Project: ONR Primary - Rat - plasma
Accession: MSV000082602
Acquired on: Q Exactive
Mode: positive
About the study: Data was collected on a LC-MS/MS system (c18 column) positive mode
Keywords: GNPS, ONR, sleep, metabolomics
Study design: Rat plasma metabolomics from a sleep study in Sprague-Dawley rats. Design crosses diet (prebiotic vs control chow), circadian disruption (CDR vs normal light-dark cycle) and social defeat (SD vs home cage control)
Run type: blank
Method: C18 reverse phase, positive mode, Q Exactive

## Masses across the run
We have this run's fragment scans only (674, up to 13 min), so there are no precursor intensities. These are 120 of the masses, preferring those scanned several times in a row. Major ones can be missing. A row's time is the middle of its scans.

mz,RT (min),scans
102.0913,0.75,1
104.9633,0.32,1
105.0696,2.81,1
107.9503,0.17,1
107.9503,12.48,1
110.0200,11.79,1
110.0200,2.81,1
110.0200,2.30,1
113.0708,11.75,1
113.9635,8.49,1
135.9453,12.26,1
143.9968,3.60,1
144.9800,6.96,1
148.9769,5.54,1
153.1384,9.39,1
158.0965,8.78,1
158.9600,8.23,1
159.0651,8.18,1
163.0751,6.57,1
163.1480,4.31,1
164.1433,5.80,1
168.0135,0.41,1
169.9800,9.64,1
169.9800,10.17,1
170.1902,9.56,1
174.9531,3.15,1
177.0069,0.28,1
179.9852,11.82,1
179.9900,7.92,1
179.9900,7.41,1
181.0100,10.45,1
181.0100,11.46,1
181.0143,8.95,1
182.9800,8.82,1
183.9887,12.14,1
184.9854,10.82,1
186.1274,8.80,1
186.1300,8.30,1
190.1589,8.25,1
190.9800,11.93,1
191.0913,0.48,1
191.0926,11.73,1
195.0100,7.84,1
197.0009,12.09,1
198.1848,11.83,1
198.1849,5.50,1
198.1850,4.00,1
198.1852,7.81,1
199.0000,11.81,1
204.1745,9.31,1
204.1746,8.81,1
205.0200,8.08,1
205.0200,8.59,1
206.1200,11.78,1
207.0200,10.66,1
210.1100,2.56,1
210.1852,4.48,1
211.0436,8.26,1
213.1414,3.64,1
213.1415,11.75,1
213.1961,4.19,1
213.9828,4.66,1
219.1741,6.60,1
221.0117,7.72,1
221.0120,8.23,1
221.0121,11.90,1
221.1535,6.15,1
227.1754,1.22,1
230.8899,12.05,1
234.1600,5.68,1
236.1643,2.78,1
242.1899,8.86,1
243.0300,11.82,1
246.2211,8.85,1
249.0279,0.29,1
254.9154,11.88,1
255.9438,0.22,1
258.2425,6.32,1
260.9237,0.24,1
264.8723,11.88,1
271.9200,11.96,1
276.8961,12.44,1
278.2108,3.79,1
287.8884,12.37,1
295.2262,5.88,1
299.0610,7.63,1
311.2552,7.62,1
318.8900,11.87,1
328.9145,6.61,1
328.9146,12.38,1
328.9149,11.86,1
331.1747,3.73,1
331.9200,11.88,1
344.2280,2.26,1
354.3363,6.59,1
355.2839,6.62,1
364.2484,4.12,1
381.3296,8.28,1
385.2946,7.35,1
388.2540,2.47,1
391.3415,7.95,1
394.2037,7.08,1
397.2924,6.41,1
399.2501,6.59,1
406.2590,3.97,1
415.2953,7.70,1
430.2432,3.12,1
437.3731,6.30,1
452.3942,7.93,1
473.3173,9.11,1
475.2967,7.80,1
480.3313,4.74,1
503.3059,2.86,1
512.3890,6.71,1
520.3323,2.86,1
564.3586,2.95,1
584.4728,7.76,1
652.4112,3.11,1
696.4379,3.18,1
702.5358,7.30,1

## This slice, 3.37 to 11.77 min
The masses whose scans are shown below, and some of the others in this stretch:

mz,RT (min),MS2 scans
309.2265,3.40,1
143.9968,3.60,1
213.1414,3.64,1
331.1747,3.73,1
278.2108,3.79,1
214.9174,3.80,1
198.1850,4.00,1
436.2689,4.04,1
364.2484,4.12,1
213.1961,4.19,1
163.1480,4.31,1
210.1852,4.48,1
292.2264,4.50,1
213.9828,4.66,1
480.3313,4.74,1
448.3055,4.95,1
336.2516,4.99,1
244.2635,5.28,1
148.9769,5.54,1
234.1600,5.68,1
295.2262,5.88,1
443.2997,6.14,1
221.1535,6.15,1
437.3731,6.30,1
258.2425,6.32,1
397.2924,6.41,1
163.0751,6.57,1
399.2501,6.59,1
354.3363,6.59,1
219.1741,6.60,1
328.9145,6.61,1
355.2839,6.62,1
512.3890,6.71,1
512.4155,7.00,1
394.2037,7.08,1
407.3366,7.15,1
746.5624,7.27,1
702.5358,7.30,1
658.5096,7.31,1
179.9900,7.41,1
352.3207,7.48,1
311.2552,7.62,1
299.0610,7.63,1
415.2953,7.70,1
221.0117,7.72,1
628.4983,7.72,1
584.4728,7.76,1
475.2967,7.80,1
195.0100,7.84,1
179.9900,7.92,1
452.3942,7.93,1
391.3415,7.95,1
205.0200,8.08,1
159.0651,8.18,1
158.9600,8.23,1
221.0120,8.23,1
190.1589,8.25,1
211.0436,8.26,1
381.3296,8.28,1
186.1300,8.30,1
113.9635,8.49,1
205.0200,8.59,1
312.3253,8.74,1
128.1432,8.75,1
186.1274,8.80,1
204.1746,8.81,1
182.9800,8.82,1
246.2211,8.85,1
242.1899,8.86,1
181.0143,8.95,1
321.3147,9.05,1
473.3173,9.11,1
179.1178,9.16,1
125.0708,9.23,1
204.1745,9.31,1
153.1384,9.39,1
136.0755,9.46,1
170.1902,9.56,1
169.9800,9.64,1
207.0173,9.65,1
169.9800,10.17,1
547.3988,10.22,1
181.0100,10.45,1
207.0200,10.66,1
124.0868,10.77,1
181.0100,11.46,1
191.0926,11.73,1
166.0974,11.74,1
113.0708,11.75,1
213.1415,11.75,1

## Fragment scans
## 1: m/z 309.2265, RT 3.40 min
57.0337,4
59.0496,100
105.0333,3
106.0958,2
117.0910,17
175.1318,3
Ion C15H33O6+, likely [M+H]+ of C15H32O6; structure open. Class: Organooxygen compounds.
Chance of each structure for C15H32O6 [M+H]+:
  PPG (5), CC(O)COC(C)COC(C)COC(C)COC(C)CO (0.28)
  CC(O)COCC(C)OC(C)COCC(C)OC(C)CO (0.08)
  CC(O)COC(C)COCC(C)OCC(C)OCC(C)O (0.04)
  OCCCOCCCOCCCOCCCOCCCO (0.03)
  none of these (0.57)
Peak formulas, by exact mass:
  59.0496: C3H7O+
  117.0910: C6H13O2+

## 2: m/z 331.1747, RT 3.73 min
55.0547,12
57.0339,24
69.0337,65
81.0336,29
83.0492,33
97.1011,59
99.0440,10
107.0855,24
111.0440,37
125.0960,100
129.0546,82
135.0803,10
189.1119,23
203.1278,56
Ion C16H27O7+, likely [M+H]+ of C16H26O7; structure open.
Chance of each structure for C16H26O7 [M+H]+:
  COC(=O)CCCCCCCC(=O)OC1COC2C(O)COC12 (in silico) (0.19)
  none of these (0.81)
Peak formulas, by exact mass:
  55.0547: C4H7+
  57.0339: C3H5O+
  69.0337: C4H5O+
  81.0336: C5H5O+
  83.0492: C5H7O+
  97.1011: C7H13+
  99.0440: C5H7O2+
  107.0855: C8H11+
  111.0440: C6H7O2+
  125.0960: C8H13O+
  129.0546: C6H9O3+
  135.0803: C9H11O+
  189.1119: C9H17O4+
  203.1278: C10H19O4+

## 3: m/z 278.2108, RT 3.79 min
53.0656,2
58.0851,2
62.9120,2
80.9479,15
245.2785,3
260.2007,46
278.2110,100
Ion formula C17H28NO2+; adduct and structure open.
Chance of each structure for C17H27NO2 [M+H]+:
  CC1CC2CC(=O)C3CCCN4CCCCC23C4(O)C1 (0.12)
  CC1CC(O)C23CC4CN(C)CCC4C2C(=O)CC3C1 (0.06)
  CC1CC(=O)C23CCCN4CCCC2(C4)C(O)CC3C1 (0.04)
  none of these (0.78)
Peak formulas, by exact mass:
  260.2007: C17H26NO+ loss of H2O
  278.2110: C17H28NO2+ (precursor)

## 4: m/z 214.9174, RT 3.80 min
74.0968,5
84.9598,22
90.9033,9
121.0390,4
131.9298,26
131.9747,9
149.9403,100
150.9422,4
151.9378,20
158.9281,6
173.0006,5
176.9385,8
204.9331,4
Likely inorganic or metal-containing ion.

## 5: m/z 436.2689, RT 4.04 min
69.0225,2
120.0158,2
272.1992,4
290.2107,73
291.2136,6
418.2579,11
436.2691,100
Ion C24H38NO6+, likely [M+H]+ of C24H37NO6; structure open.
Peak formulas, by exact mass:
  290.2107: C18H28NO2+
  418.2579: C24H36NO5+ loss of H2O
  436.2691: C24H38NO6+ (precursor)

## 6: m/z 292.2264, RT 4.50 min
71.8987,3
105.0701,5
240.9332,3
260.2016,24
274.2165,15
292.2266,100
Ion C18H30NO2+, likely [M+H]+ of C18H29NO2; structure open.
Chance of each structure for C18H29NO2 [M+H]+:
  COCCCC1(CO)CCCN(CCc2ccccc2)C1 (0.28)
  none of these (0.72)
Peak formulas, by exact mass:
  105.0701: C8H9+
  260.2016: C17H26NO+ loss of CH4O
  274.2165: C18H28NO+ loss of H2O
  292.2266: C18H30NO2+ (precursor)

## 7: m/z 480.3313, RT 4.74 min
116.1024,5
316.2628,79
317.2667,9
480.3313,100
Ion formula C27H46NO6+; adduct and structure open. Class: Steroids and steroid derivatives.
Peak formulas, by exact mass:
  316.2628: C21H34NO+
  480.3313: C27H46NO6+ (precursor)

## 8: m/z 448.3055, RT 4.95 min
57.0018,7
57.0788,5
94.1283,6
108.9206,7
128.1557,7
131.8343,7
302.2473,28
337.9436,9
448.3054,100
Ion formula probably C26H42NO5+.

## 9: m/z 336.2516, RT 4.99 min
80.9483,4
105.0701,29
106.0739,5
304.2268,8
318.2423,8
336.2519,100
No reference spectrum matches. Formula: undetermined. Neutral losses: H2O to 318.2423.

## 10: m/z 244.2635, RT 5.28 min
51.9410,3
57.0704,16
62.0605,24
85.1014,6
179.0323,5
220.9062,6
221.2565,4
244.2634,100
Ion C15H34NO+, likely [M+H]+ of C15H33NO; structure open.
Chance of each structure for C15H33NO [M+H]+:
  2-(tridecan-2-ylamino)ethanol, CCCCCCCCCCCC(C)NCCO (0.15)
  none of these (0.85)
Peak formulas, by exact mass:
  57.0704: C4H9+
  62.0605: C2H8NO+
  85.1014: C6H13+
  244.2634: C15H34NO+ (precursor)

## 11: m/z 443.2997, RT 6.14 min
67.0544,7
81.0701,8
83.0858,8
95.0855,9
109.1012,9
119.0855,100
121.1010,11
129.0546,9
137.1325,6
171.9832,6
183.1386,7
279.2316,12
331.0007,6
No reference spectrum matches. Ranked ion formulas (unconfirmed): C24H43O7+, score 0.86. The first would be C24H42O7 as [M+H]+. Assuming C24H43O7+: fragments: 279.2316 C18H31O2+, 183.1386 C11H19O2+, 137.1325 C10H17+, 129.0546 C6H9O3+, 121.1010 C9H13+, 119.0855 C9H11+, 109.1012 C8H13+, 95.0855 C7H11+, 83.0858 C6H11+, 81.0701 C6H9+, 67.0544 C5H7+.

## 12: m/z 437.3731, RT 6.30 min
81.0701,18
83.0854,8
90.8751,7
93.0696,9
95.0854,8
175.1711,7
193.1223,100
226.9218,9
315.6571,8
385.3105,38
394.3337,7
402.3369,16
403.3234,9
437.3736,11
Ion formula probably C26H49N2O3+. This scan alone may not settle the call.
Peak formulas, by exact mass:
  81.0701: C6H9+
  83.0854: C6H11+
  93.0696: C7H9+
  95.0854: C7H11+
  193.1223: C12H17O2+
  402.3369: C26H44NO2+ loss of H2O + NH3
  437.3736: C26H49N2O3+ (precursor)

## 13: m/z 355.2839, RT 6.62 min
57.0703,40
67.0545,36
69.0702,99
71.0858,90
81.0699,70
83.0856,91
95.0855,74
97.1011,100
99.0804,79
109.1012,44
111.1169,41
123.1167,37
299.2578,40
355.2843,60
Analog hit: MG 16:1 | [M+H-H2O]+ | delta +44.0262 | +C2H4O. (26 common, 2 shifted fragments) That gives C21H39O4+. The scaffold is a hypothesis.
Peak formulas, by exact mass:
  57.0703: C4H9+
  67.0545: C5H7+
  69.0702: C5H9+
  71.0858: C5H11+
  81.0699: C6H9+
  83.0856: C6H11+
  95.0855: C7H11+
  97.1011: C7H13+
  99.0804: C6H11O+
  109.1012: C8H13+
  111.1169: C8H15+
  123.1167: C9H15+
  355.2843: C21H39O4+ (precursor)

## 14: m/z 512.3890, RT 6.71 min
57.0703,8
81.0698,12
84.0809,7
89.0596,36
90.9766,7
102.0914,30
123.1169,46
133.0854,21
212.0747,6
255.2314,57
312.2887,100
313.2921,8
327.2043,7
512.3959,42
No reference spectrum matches. Formula: undetermined.

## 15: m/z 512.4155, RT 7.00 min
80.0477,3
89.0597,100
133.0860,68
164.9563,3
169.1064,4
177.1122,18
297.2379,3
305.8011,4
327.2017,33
Ion C26H58NO8+, likely [M+NH4]+ of C26H54O8; structure open. Class: Organooxygen compounds.
Peak formulas, by exact mass:
  89.0597: C4H9O2+
  133.0860: C6H13O3+
  177.1122: C8H17O4+
  327.2017: C14H31O8+

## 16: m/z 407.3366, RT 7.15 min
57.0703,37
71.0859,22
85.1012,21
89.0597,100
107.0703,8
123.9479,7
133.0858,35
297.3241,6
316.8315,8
Likely Laureth-5, CCCCCCCCCCCCOCCOCCOCCOCCOCCO or a close isomer (C22H46O6, [M+H]+). Class: Organooxygen compounds.
Peak formulas, by exact mass:
  57.0703: C4H9+
  71.0859: C5H11+
  85.1012: C6H13+
  107.0703: C4H11O3+

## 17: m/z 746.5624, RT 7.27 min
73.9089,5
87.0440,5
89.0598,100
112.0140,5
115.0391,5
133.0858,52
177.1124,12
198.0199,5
Ion C37H80NO13+, likely [M+NH4]+ of C37H76O13; structure open. Class: Organooxygen compounds.
Chance of each structure for C37H76O13 [M+NH4]+:
  CCCCCCCCCCCCCOCCOCCOCCOCCOCCOCCOCCOCCOCCOCCOCCOCCO (0.46)
  CC(C)CCCCCCCCCCOCCOCCOCCOCCOCCOCCOCCOCCOCCOCCOCCOCCO (0.04)
  none of these (0.50)
Peak formulas, by exact mass:
  87.0440: C4H7O2+
  89.0598: C4H9O2+
  115.0391: C5H7O3+
  133.0858: C6H13O3+
  177.1124: C8H17O4+

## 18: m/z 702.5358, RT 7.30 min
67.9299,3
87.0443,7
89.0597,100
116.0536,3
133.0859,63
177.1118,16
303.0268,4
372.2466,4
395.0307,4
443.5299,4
Ion formula probably C35H76NO12+.
Chance of each structure for C35H72O12 [M+NH4]+:
  CCCCCCCCCCCCCOCCOCCOCCOCCOCCOCCOCCOCCOCCOCCOCCO (0.41)
  none of these (0.59)
Peak formulas, by exact mass:
  87.0443: C4H7O2+
  89.0597: C4H9O2+
  133.0859: C6H13O3+
  177.1118: C8H17O4+

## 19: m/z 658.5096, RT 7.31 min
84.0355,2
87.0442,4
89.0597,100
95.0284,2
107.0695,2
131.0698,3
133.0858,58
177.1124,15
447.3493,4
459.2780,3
Ion C33H72NO11+, likely [M+NH4]+ of C33H68O11; structure open. Class: Organooxygen compounds.
Chance of each structure for C33H68O11 [M+NH4]+:
  C13-Alcohol-10-ethoxylate, CCCCCCCCCCCCCOCCOCCOCCOCCOCCOCCOCCOCCOCCOCCO (0.23)
  CCCCCCCCCCCC(C)OCCOCCOCCOCCOCCOCCOCCOCCOCCOCCO (0.20)
  CC(C)CCCCCCCCCCOCCOCCOCCOCCOCCOCCOCCOCCOCCOCCO (0.05)
  none of these (0.52)
Peak formulas, by exact mass:
  87.0442: C4H7O2+
  89.0597: C4H9O2+
  133.0858: C6H13O3+
  177.1124: C8H17O4+

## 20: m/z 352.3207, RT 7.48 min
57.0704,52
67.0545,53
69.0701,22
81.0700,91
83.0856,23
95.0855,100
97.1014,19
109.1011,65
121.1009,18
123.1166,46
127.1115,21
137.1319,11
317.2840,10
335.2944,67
Ion C22H42NO2+, likely [M+NH4]+ of C22H38O2; structure open. Class: Fatty Acyls.
Peak formulas, by exact mass:
  57.0704: C4H9+
  67.0545: C5H7+
  69.0701: C5H9+
  81.0700: C6H9+
  83.0856: C6H11+
  95.0855: C7H11+
  97.1014: C7H13+
  109.1011: C8H13+
  121.1009: C9H13+
  123.1166: C9H15+
  127.1115: C8H15O+
  137.1319: C10H17+
  317.2840: C22H37O+ loss of H2O + NH3
  335.2944: C22H39O2+ loss of NH3

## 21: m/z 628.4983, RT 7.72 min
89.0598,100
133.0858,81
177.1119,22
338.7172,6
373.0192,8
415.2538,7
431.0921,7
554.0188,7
Tentatively CCCCCCCCCCCCCCOCCOCCOCCOCCOCCOCCOCCOCCOCCO or a related isomer (C32H66O10, [M+NH4]+). Class: Organooxygen compounds.
Peak formulas, by exact mass:
  89.0598: C4H9O2+
  133.0858: C6H13O3+
  177.1119: C8H17O4+
  415.2538: C18H39O10+

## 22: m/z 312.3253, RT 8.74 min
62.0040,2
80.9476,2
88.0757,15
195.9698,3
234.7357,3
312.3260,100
Ion formula C20H42NO+; adduct and structure open.
Chance of each structure for C20H41NO [M+H]+:
  4-hexadecylmorpholine, CCCCCCCCCCCCCCCCN1CCOCC1 (0.14)
  none of these (0.86)
Peak formulas, by exact mass:
  88.0757: C4H10NO+
  312.3260: C20H42NO+ (precursor)

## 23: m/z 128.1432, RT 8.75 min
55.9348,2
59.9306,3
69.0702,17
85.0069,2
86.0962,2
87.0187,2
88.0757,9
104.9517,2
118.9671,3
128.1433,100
Ion C8H18N+, likely [M+H]+ of C8H17N; structure open.
Chance of each structure:
  Coniine, CCCC1CCCCN1 as [M+H]+ (0.05)
  heptaminol, CC(N)CCCC(C)(C)O as [M+H-H2O]+ (0.04)
  azonane, C1CCCCNCCC1 as [M+H]+ (0.04)
  none of these (0.87)
Peak formulas, by exact mass:
  69.0702: C5H9+ loss of C3H9N
  86.0962: C5H12N+ loss of C3H6
  128.1433: C8H18N+ (precursor)

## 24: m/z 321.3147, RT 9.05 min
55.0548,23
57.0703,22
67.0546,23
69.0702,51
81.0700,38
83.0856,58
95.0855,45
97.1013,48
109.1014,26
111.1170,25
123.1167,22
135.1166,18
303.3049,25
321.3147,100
Ion formula C22H41O+; adduct and structure open. Class: Fatty Acyls.
Peak formulas, by exact mass:
  55.0548: C4H7+
  57.0703: C4H9+
  67.0546: C5H7+
  69.0702: C5H9+
  81.0700: C6H9+
  83.0856: C6H11+
  95.0855: C7H11+
  97.1013: C7H13+
  109.1014: C8H13+
  111.1170: C8H15+
  123.1167: C9H15+
  135.1166: C10H15+
  303.3049: C22H39+ loss of H2O
  321.3147: C22H41O+ (precursor)

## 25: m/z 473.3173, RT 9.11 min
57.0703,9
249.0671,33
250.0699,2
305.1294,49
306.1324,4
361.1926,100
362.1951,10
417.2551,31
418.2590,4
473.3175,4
Ion C29H46O3P+, likely [M+H]+ of C29H45O3P; structure open. Class: Benzene and substituted derivatives.
Chance of each structure for C29H45O3P [M+H]+:
  CC(C)(C)c1ccc(OP(C)(=O)Oc2ccc(C(C)(C)C)cc2C(C)(C)C)c(C(C)(C)C)c1 (0.25)
  bis(2,4-ditert-butylphenyl) methyl phosphite, COP(Oc1ccc(C(C)(C)C)cc1C(C)(C)C)Oc1ccc(C(C)(C)C)cc1C(C)(C)C (0.14)
  Cc1cc(C(C)(C)C)c(OP(O)Oc2ccc(C(C)(C)C)cc2C(C)(C)C)c(C(C)(C)C)c1 (0.11)
  none of these (0.50)
Peak formulas, by exact mass:
  57.0703: C4H9+
  249.0671: C13H14O3P+
  305.1294: C17H22O3P+
  361.1926: C21H30O3P+
  417.2551: C25H38O3P+ loss of C4H8
  473.3175: C29H46O3P+ (precursor)

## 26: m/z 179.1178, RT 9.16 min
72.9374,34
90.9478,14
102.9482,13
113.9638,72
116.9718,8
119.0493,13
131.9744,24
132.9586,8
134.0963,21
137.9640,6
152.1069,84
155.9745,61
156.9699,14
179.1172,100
Ion formula C10H15N2O+; adduct and structure open.

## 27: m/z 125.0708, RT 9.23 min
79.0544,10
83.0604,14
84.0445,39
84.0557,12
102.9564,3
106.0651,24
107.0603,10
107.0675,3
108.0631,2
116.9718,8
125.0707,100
Ion formula C6H9N2O+; adduct and structure open.
Peak formulas, by exact mass:
  83.0604: C4H7N2+ loss of C2H2O
  84.0445: C4H6NO+ loss of C2H3N
  107.0603: C6H7N2+ loss of H2O
  125.0707: C6H9N2O+ (precursor)

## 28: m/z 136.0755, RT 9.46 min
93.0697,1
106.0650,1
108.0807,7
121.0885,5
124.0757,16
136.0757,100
Ion formula C8H10NO+; adduct and structure open.
Peak formulas, by exact mass:
  106.0650: C7H8N+ loss of CH2O
  108.0807: C7H10N+ loss of CO
  136.0757: C8H10NO+ (precursor)

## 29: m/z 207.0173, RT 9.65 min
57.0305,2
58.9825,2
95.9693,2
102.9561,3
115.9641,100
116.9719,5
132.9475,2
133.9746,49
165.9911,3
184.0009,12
Likely inorganic or metal-containing ion.

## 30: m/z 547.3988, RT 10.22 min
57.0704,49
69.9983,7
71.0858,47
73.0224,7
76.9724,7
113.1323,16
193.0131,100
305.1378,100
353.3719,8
Ion formula C33H55O6+; adduct and structure open.
Peak formulas, by exact mass:
  57.0704: C4H9+
  71.0858: C5H11+
  113.1323: C8H17+
  193.0131: C9H5O5+
  305.1378: C17H21O5+

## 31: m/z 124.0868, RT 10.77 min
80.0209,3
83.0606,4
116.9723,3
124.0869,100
Ion formula C6H10N3+; adduct and structure open.

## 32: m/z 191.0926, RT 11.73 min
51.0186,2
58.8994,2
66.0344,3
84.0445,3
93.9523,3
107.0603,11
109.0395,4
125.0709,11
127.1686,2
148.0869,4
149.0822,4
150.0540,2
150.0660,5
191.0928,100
Ion formula C9H11N4O+; adduct and structure open.
Peak formulas, by exact mass:
  66.0344: C4H4N+
  84.0445: C4H6NO+
  107.0603: C6H7N2+ loss of C3H4N2O
  109.0395: C5H5N2O+ loss of C4H6N2
  125.0709: C6H9N2O+ loss of C3H2N2
  148.0869: C8H10N3+ loss of HNCO
  149.0822: C7H9N4+ loss of C2H2O
  150.0540: C6H6N4O+•
  150.0660: C7H8N3O+ loss of C2H3N
  191.0928: C9H11N4O+ (precursor)

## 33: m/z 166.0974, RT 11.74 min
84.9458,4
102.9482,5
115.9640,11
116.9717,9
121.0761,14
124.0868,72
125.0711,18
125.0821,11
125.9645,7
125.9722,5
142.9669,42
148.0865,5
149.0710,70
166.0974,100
Ion formula C8H12N3O+; adduct and structure open.
Peak formulas, by exact mass:
  121.0761: C7H9N2+ loss of CH3NO
  124.0868: C6H10N3+ loss of C2H2O
  125.0711: C6H9N2O+ loss of C2H3N
  148.0865: C8H10N3+ loss of H2O
  149.0710: C8H9N2O+ loss of NH3
  166.0974: C8H12N3O+ (precursor)

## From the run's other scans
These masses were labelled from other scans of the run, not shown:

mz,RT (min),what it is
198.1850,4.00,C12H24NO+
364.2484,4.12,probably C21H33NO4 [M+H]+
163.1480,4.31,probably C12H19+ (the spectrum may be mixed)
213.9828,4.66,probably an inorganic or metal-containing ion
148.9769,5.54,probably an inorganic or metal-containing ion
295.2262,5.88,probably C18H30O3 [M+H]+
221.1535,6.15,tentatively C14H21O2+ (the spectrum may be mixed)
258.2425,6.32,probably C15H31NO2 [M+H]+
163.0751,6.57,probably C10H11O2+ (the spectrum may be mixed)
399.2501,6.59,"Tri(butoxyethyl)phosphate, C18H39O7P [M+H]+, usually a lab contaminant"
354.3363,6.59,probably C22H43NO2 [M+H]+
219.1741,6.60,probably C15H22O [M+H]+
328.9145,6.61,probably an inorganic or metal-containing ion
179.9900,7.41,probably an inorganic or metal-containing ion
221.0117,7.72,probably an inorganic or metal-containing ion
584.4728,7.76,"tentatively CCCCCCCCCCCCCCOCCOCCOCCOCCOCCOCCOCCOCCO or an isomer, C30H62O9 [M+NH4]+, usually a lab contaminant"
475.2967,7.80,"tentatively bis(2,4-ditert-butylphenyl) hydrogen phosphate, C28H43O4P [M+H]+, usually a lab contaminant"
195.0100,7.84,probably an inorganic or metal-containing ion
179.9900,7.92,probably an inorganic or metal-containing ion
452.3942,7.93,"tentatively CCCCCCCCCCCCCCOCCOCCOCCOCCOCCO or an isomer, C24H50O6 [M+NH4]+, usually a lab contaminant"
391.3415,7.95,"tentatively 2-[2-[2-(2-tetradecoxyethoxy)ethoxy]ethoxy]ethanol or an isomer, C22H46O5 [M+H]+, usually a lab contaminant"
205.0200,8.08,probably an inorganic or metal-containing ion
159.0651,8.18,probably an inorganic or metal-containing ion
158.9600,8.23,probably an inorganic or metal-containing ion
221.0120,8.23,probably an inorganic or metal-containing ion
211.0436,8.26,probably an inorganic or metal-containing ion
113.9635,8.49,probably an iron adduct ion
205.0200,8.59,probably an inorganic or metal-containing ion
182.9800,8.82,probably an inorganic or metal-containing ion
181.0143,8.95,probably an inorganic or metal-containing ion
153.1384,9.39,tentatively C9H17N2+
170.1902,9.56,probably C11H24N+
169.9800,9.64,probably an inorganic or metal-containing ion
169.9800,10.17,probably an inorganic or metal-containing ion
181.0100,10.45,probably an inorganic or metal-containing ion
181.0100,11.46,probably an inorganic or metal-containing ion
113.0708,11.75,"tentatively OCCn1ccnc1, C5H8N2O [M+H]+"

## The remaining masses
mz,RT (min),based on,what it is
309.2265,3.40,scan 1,probably C15H32O6 [M+H]+
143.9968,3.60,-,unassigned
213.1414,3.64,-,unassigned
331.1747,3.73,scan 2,probably C16H26O7 [M+H]+
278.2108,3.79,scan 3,C17H28NO2+
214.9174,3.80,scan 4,probably an inorganic or metal-containing ion
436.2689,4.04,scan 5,probably C24H37NO6 [M+H]+
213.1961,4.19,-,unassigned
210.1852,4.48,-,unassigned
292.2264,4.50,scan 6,probably C18H29NO2 [M+H]+
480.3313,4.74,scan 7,C27H46NO6+
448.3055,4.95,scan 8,tentatively C26H42NO5+
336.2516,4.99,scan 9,unassigned
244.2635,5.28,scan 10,probably C15H33NO [M+H]+
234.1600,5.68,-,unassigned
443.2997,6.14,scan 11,unassigned
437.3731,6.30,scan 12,tentatively C26H49N2O3+
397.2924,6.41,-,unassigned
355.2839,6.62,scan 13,C21H39O4+
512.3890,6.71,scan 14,unassigned
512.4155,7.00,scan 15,probably C26H54O8 [M+NH4]+
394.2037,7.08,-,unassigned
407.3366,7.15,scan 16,"likely Laureth-5 or an isomer, C22H46O6 [M+H]+, usually a lab contaminant"
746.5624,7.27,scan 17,probably C37H76O13 [M+NH4]+
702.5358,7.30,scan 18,tentatively C35H76NO12+
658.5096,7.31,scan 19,probably C33H68O11 [M+NH4]+
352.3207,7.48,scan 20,probably C22H38O2 [M+NH4]+
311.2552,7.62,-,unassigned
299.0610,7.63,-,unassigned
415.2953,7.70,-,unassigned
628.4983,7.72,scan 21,"tentatively CCCCCCCCCCCCCCOCCOCCOCCOCCOCCOCCOCCOCCOCCO or an isomer, C32H66O10 [M+NH4]+, usually a lab contaminant"
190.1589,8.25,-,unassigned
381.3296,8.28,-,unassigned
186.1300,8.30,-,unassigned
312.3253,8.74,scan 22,C20H42NO+
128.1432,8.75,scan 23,probably C8H17N [M+H]+
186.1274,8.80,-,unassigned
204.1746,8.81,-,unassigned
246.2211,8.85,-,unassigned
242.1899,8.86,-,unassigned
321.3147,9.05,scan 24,C22H41O+
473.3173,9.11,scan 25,probably C29H45O3P [M+H]+
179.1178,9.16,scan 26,probably C10H15N2O+
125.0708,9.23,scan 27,C6H9N2O+
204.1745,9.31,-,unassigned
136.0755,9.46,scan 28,C8H10NO+
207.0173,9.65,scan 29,probably an inorganic or metal-containing ion
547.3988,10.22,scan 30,C33H55O6+
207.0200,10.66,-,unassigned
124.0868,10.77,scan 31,probably C6H10N3+
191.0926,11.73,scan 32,C9H11N4O+
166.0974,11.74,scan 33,C8H12N3O+
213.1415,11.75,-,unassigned